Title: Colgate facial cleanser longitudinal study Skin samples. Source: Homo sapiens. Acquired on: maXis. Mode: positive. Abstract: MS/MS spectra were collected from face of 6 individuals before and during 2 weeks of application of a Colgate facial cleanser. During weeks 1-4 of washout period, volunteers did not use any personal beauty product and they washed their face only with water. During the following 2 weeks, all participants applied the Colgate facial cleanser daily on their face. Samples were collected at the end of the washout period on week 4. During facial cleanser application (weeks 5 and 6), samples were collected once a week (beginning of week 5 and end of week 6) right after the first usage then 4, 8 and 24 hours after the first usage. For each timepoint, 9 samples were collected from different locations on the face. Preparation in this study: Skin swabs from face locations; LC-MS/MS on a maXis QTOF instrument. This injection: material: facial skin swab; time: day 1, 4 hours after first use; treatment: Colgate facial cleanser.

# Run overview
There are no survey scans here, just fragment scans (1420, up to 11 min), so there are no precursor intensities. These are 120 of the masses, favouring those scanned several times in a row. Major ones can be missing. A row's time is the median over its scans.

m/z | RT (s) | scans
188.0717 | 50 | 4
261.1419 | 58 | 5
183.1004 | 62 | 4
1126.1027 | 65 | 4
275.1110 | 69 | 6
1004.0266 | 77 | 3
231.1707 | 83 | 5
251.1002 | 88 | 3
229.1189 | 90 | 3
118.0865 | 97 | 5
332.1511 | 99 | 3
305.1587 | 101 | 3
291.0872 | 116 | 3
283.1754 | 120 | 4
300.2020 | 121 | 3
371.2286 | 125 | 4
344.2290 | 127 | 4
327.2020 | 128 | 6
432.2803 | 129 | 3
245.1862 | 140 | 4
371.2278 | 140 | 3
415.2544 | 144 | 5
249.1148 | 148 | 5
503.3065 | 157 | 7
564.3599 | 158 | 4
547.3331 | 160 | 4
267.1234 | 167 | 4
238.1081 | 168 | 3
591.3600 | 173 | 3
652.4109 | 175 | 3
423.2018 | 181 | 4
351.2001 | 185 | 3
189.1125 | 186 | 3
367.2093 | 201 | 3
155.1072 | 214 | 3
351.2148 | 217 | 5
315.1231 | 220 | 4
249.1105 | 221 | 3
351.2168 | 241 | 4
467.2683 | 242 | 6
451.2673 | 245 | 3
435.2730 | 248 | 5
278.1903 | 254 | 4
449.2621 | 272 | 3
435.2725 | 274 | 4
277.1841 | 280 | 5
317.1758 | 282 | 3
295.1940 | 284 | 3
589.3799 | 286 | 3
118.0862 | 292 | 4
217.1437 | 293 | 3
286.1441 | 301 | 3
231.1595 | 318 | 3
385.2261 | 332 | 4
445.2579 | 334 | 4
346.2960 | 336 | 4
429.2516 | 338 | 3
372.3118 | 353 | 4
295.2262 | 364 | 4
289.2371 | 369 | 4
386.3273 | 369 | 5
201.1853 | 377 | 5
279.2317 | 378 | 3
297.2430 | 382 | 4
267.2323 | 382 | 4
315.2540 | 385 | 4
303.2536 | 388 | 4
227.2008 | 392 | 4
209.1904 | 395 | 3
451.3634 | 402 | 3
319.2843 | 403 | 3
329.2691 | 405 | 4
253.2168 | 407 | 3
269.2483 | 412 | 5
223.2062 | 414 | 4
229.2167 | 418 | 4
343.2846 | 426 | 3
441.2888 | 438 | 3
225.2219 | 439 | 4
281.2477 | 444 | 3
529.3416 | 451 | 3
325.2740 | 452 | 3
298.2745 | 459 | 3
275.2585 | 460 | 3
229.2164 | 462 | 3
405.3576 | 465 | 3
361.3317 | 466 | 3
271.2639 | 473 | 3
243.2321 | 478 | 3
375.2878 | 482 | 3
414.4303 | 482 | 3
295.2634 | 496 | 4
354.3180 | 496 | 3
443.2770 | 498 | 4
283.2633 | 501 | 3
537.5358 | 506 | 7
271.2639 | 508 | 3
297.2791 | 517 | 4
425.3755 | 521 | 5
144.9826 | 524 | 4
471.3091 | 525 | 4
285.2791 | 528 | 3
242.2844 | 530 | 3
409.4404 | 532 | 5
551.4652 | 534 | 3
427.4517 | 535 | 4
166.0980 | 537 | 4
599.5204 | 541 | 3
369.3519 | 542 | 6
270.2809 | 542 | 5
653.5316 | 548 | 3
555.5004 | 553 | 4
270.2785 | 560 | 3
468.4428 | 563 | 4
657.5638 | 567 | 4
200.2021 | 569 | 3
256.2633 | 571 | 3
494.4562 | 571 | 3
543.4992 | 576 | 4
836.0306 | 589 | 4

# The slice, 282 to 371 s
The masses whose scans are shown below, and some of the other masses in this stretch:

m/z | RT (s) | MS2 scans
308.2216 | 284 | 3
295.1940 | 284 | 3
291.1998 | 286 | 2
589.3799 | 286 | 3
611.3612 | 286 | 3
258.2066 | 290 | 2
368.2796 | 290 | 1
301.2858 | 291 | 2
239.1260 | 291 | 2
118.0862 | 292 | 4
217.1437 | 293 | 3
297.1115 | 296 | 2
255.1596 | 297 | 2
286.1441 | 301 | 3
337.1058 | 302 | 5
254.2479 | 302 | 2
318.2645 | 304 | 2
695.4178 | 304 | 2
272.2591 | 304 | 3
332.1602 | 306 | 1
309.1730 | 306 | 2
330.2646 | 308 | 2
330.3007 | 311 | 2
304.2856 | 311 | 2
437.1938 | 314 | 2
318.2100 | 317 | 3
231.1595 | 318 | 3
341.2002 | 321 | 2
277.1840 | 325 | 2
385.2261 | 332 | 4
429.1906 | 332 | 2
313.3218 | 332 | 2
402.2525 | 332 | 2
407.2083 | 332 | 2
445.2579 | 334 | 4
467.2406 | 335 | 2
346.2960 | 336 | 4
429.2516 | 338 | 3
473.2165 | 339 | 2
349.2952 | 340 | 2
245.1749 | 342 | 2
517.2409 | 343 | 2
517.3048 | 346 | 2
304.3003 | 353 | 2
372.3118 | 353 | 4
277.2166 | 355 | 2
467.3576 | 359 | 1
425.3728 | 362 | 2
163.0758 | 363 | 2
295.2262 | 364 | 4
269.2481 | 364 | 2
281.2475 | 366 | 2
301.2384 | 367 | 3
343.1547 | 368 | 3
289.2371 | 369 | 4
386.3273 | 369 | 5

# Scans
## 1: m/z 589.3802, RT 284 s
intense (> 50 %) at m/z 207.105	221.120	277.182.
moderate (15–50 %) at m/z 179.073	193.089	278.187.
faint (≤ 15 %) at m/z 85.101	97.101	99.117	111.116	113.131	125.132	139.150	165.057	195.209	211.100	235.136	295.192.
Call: Composition C28H61O8S2+; not identified further. Estimated probability 0.96.
Peaks: 85.101: C6H13+; 97.101: C7H13+; 99.117: C7H15+; 111.116: C8H15+; 113.131: C8H17+; 125.132: C9H17+; 165.057: C6H13O3S+; 179.073: C7H15O3S+; 193.089: C8H17O3S+; 195.209: C14H27+; 207.105: C9H19O3S+; 211.100: C8H19O4S+; 221.120: C10H21O3S+; 235.136: C11H23O3S+; 277.182: C14H29O3S+

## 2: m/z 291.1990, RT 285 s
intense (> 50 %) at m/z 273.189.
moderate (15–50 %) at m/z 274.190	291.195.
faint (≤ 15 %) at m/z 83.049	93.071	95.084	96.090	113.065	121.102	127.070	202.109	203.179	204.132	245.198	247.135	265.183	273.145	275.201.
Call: Likely formula C15H30O3S ([M+H]+, ion C15H31O3S+). This scan alone may not settle the call. Estimated probability 0.80.
Peaks: 121.102: C9H13+; 203.179: C15H23+; 247.135: C12H23O3S+ (loss of C3H8); 273.189: C15H29O2S+ (loss of H2O)

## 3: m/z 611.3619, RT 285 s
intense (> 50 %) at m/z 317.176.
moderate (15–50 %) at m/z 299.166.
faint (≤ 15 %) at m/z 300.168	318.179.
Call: Best ion formula, uncertain: C28H60NaO8S2+. Estimated probability 0.67.

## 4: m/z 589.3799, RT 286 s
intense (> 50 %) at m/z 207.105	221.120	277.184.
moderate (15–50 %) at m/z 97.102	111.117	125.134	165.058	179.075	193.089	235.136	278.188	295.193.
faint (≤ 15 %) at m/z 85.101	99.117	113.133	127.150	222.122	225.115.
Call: Composition C28H61O8S2+; not identified further. Estimated probability 0.96.
Peaks: 85.101: C6H13+; 97.102: C7H13+; 99.117: C7H15+; 111.117: C8H15+; 113.133: C8H17+; 165.058: C6H13O3S+; 179.075: C7H15O3S+; 193.089: C8H17O3S+; 207.105: C9H19O3S+; 221.120: C10H21O3S+; 225.115: C9H21O4S+; 235.136: C11H23O3S+; 277.184: C14H29O3S+; 295.193: C14H31O4S+

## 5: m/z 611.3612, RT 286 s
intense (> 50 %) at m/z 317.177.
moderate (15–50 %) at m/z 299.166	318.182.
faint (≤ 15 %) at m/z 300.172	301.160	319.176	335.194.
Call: Best ion formula, uncertain: C28H60NaO8S2+. Estimated probability 0.67.

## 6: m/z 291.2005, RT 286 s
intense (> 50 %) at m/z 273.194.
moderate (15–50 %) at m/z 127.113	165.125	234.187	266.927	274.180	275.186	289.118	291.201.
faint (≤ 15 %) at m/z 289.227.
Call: Best ion formula, uncertain: C15H31O3S+. This scan alone may not settle the call.

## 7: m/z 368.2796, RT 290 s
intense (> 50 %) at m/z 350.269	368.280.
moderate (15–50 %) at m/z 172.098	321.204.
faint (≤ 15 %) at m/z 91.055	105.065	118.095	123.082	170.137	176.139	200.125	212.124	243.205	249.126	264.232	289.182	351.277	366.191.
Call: Composition C21H38NO4+; not identified further. Estimated probability 0.91.
Peaks: 91.055: C7H7+; 172.098: C8H14NO3+; 264.232: C17H30NO+; 350.269: C21H36NO3+ (loss of H2O); 368.280: C21H38NO4+ precursor

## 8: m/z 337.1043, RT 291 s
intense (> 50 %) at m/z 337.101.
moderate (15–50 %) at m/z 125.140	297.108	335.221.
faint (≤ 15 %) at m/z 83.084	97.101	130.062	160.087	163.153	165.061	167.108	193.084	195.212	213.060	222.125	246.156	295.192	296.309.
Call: Best ion formula, uncertain: C18H18NaO5+. This ion alone may not settle the call.

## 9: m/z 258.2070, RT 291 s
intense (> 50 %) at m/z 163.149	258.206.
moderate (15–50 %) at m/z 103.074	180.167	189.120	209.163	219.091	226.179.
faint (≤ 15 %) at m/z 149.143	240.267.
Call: Best ion formula, uncertain: C14H28NO3+. This scan alone may not settle the call.

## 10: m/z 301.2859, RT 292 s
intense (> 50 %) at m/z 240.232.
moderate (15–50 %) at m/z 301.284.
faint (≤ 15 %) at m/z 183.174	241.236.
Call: Likely lauramidopropyl dimethylamine oxide, CCCCCCCCCCCC(=O)NCCC[N+](C)(C)[O-] or a close isomer (C17H36N2O2, [M+H]+). Estimated probability 0.76. Class: Fatty Acyls.
Peaks: 240.232: C15H30NO+ (loss of C2H7NO); 301.284: C17H37N2O2+ precursor

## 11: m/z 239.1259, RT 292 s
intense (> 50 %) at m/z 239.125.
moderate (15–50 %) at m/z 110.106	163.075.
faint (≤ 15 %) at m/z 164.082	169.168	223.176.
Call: Best ion formula, uncertain: C11H20NaO4+. This scan alone may not settle the call.

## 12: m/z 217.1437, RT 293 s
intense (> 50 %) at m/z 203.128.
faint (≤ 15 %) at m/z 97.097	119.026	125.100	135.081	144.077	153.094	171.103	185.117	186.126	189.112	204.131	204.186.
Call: Likely formula C11H20O4 ([M+H]+, ion C11H21O4+). Estimated probability 0.97.
Peaks: 135.081: C9H11O+; 171.103: C9H15O3+ (loss of C2H6O); 189.112: C9H17O4+ (loss of C2H4); 203.128: C10H19O4+ (loss of CH2)
Ranked candidates for C11H20O4 [M+H]+: Dimethyl azelate, COC(=O)CCCCCCCC(=O)OC, p=0.41; Undecanedioic acid, O=C(O)CCCCCCCCCC(=O)O, p=0.06; 10-Methoxy-10-oxodecanoic acid, COC(=O)CCCCCCCCC(=O)O, p=0.04; something else, p=0.49

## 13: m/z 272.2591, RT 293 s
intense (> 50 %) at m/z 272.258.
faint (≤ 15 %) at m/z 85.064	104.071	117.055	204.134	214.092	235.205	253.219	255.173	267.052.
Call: Likely formula C16H33NO2 ([M+H]+, ion C16H34NO2+).

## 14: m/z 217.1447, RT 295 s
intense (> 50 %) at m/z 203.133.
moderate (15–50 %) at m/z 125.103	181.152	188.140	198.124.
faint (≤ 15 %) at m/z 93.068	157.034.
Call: Best ion formula, uncertain: C11H21O4+. This scan alone may not settle the call. Some main peaks are unassigned, so the spectrum may be mixed.

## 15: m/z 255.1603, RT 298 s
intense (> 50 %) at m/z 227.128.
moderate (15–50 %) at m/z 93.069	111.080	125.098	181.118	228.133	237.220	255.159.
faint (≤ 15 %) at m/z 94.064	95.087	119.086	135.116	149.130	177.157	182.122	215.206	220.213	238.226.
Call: Best ion formula, uncertain: C14H23O4+. This scan alone may not settle the call.

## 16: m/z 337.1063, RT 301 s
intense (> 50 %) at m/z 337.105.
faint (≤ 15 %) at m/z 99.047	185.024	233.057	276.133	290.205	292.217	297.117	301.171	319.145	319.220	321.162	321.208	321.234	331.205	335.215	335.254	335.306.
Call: Best ion formula, uncertain: C18H18NaO5+. This ion alone may not settle the call.

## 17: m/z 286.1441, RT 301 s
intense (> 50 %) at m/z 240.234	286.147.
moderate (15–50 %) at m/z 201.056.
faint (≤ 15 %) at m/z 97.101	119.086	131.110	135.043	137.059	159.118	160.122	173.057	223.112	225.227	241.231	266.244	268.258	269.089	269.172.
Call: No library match. No confident formula. Small ions: 119.086 C9H11+, 97.101 C7H13+.

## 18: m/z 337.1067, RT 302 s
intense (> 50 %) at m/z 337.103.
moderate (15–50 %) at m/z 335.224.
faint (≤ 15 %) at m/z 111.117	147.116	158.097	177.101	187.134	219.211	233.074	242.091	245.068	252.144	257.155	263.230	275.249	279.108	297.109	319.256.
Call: Best ion formula, uncertain: C18H18NaO5+. This ion alone may not settle the call.

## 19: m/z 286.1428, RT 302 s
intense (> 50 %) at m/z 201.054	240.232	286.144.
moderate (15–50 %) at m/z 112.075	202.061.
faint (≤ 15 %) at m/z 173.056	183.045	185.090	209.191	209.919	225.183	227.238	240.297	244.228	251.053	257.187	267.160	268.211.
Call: [M+H]+ of C17H19NO3; a weak lead is Piperine, O=C(C=CC=Cc1ccc2c(c1)OCO2)N1CCCCC1 or something close to it.

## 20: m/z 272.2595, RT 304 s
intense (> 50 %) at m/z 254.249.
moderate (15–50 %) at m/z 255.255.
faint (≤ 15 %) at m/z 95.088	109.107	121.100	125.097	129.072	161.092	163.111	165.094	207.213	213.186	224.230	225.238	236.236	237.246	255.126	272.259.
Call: Likely formula C16H33NO2 ([M+H]+, ion C16H34NO2+). Estimated probability 0.95.
Peaks: 236.236: C16H30N+ (loss of 2 H2O); 254.249: C16H32NO+ (loss of H2O); 272.259: C16H34NO2+ precursor

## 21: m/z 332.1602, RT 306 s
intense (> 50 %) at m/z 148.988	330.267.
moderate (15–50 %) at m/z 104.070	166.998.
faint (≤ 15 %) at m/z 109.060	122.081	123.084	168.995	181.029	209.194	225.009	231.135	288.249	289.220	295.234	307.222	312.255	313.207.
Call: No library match. No confident formula. Small ions: 122.081 C4H12NO3+, 104.070 C4H10NO2+.

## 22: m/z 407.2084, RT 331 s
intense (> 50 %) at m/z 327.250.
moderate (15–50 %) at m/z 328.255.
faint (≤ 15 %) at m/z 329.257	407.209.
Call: Likely formula C17H36O7S ([M+Na]+, ion C17H36NaO7S+). Estimated probability 0.94.
Peaks: 327.250: C17H36NaO4+ (loss of SO3); 407.209: C17H36NaO7S+ precursor
Ranked candidates for C17H36O7S [M+Na]+: 2-[2-(2-undecoxyethoxy)ethoxy]ethyl hydrogen sulfate, CCCCCCCCCCCOCCOCCOCCOS(=O)(=O)O, p=0.46; something else, p=0.54

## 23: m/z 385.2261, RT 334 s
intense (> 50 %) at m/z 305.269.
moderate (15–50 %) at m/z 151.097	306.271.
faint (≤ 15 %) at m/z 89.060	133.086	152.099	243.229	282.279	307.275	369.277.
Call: Elutes with scan 22, and together they fit one molecule, C17H36O7S, as [M+Na]+ there and [M+H]+ here. [M+H]+ of C17H36O7S; a weak lead is 2-[2-(2-undecoxyethoxy)ethoxy]ethyl hydrogen sulfate, CCCCCCCCCCCOCCOCCOCCOS(=O)(=O)O or something close to it. Estimated probability 0.62. Class: Organic sulfuric acids and derivatives.
Peaks: 89.060: C4H9O2+; 133.086: C6H13O3+; 151.097: C6H15O4+; 305.269: C17H37O4+ (loss of SO3)

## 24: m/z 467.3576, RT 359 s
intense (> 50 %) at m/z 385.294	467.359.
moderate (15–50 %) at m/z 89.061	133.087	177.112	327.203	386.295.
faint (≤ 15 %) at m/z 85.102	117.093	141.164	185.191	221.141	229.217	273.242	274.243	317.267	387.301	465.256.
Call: Likely formula C24H50O8 ([M+H]+, ion C24H51O8+). Estimated probability 0.91.
Peaks: 85.102: C6H13+; 89.061: C4H9O2+; 141.164: C10H21+; 177.112: C8H17O4+; 229.217: C14H29O2+; 273.242: C16H33O3+; 317.267: C18H37O4+; 327.203: C14H31O8+; 385.294: C22H41O5+; 467.359: C24H51O8+ precursor
Ranked candidates for C24H50O8 [M+H]+: CCCCCCCCCCOCCOCCOCCOCCOCCOCCOCCO, p=0.48; CC(C)CCCCCCCOCCOCCOCCOCCOCCOCCOCCO, p=0.05; something else, p=0.47

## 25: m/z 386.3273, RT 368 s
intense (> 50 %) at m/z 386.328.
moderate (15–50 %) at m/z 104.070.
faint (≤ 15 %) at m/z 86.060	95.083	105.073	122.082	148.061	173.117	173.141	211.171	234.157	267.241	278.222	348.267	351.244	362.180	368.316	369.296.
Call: Composition C22H44NO4+; not identified further. Estimated probability 1.00. Class: Fatty Acyls.
Peaks: 104.070: C4H10NO2+; 122.082: C4H12NO3+; 368.316: C22H42NO3+ (loss of H2O); 386.328: C22H44NO4+ precursor

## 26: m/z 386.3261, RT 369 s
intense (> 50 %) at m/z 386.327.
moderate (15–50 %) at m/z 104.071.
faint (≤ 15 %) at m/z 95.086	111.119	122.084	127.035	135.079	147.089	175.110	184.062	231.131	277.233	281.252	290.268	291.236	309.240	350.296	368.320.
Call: Composition C22H44NO4+; not identified further. Estimated probability 0.98.
Peaks: 95.086: C7H11+; 104.071: C4H10NO2+; 290.268: C16H36NO3+ (loss of C6H8O); 309.240: C19H33O3+; 386.327: C22H44NO4+ precursor

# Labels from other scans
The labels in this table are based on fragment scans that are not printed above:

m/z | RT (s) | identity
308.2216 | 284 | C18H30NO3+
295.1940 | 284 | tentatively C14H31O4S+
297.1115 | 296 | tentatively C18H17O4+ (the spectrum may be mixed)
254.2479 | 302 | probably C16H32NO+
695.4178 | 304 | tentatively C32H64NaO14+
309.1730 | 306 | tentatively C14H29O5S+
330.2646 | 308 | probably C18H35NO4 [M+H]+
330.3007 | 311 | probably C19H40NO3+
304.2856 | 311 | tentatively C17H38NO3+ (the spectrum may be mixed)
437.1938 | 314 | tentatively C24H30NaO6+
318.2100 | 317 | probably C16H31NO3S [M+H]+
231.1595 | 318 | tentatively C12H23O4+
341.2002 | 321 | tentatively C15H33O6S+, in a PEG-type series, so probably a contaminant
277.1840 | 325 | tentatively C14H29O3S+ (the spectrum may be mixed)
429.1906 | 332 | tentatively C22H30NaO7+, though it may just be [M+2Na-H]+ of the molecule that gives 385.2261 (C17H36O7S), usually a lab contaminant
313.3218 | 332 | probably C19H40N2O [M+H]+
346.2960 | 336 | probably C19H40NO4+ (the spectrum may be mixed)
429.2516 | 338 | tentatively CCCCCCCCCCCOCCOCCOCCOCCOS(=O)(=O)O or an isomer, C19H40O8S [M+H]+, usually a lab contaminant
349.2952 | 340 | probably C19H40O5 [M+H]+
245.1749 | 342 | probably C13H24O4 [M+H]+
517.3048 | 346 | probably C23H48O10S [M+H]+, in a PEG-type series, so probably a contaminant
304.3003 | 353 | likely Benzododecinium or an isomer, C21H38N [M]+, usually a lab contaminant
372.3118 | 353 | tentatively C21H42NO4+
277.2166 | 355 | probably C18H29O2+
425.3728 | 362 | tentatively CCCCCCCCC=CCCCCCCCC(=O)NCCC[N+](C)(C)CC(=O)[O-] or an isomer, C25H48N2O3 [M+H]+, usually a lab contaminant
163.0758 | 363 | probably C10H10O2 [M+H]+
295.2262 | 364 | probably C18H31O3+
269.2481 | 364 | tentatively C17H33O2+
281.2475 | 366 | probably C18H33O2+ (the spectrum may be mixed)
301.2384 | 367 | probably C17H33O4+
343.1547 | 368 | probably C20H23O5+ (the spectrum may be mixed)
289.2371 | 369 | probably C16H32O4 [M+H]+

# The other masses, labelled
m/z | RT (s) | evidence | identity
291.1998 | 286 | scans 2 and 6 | probably C15H30O3S [M+H]+
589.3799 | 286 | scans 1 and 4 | C28H61O8S2+
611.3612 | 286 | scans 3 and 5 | tentatively C28H60NaO8S2+
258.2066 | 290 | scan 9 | tentatively C14H28NO3+
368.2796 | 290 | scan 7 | C21H38NO4+
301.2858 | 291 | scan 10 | likely lauramidopropyl dimethylamine oxide or an isomer, C17H36N2O2 [M+H]+, usually a lab contaminant
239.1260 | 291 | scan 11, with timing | probably [M+Na]+ of the molecule that gives 217.1437 (C11H20O4)
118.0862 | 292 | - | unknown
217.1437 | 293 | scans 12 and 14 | probably C11H20O4 [M+H]+
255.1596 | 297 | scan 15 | tentatively C14H23O4+
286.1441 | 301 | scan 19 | tentatively Piperine or an isomer, C17H19NO3 [M+H]+
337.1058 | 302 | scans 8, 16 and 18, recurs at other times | tentatively C18H18NaO5+ (perhaps background, or a peak's tail)
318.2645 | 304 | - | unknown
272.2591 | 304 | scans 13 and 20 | probably C16H33NO2 [M+H]+
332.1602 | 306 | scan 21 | unknown
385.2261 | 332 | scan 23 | tentatively 2-[2-(2-undecoxyethoxy)ethoxy]ethyl hydrogen sulfate or an isomer, C17H36O7S [M+H]+, usually a lab contaminant
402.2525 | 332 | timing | probably [M+NH4]+ of the molecule that gives 385.2261 (C17H36O7S), usually a lab contaminant
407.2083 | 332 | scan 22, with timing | probably [M+Na]+ of the molecule that gives 385.2261 (C17H36O7S), usually a lab contaminant
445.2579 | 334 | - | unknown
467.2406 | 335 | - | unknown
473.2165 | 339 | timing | probably [M+2Na-H]+ of the molecule that gives 429.2516 (tentatively CCCCCCCCCCCOCCOCCOCCOCCOS(=O)(=O)O or an isomer), usually a lab contaminant
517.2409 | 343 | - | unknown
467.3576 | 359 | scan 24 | probably C24H50O8 [M+H]+
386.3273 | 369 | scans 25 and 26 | C22H44NO4+

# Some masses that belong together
- At 293 s, 2 masses probably come from one molecule, C11H20O4: 217.1437 [M+H]+ and 239.1260 [M+Na]+.
- At 332 s, 3 masses probably come from one molecule, tentatively 2-[2-(2-undecoxyethoxy)ethoxy]ethyl hydrogen sulfate or an isomer (C17H36O7S), usually a lab contaminant: 385.2261 [M+H]+, 407.2083 [M+Na]+ and 402.2525 [M+NH4]+.
- At 338 s, 2 masses probably come from one molecule, tentatively CCCCCCCCCCCOCCOCCOCCOCCOS(=O)(=O)O or an isomer (C19H40O8S), usually a lab contaminant: 429.2516 [M+H]+ and 473.2165 [M+2Na-H]+.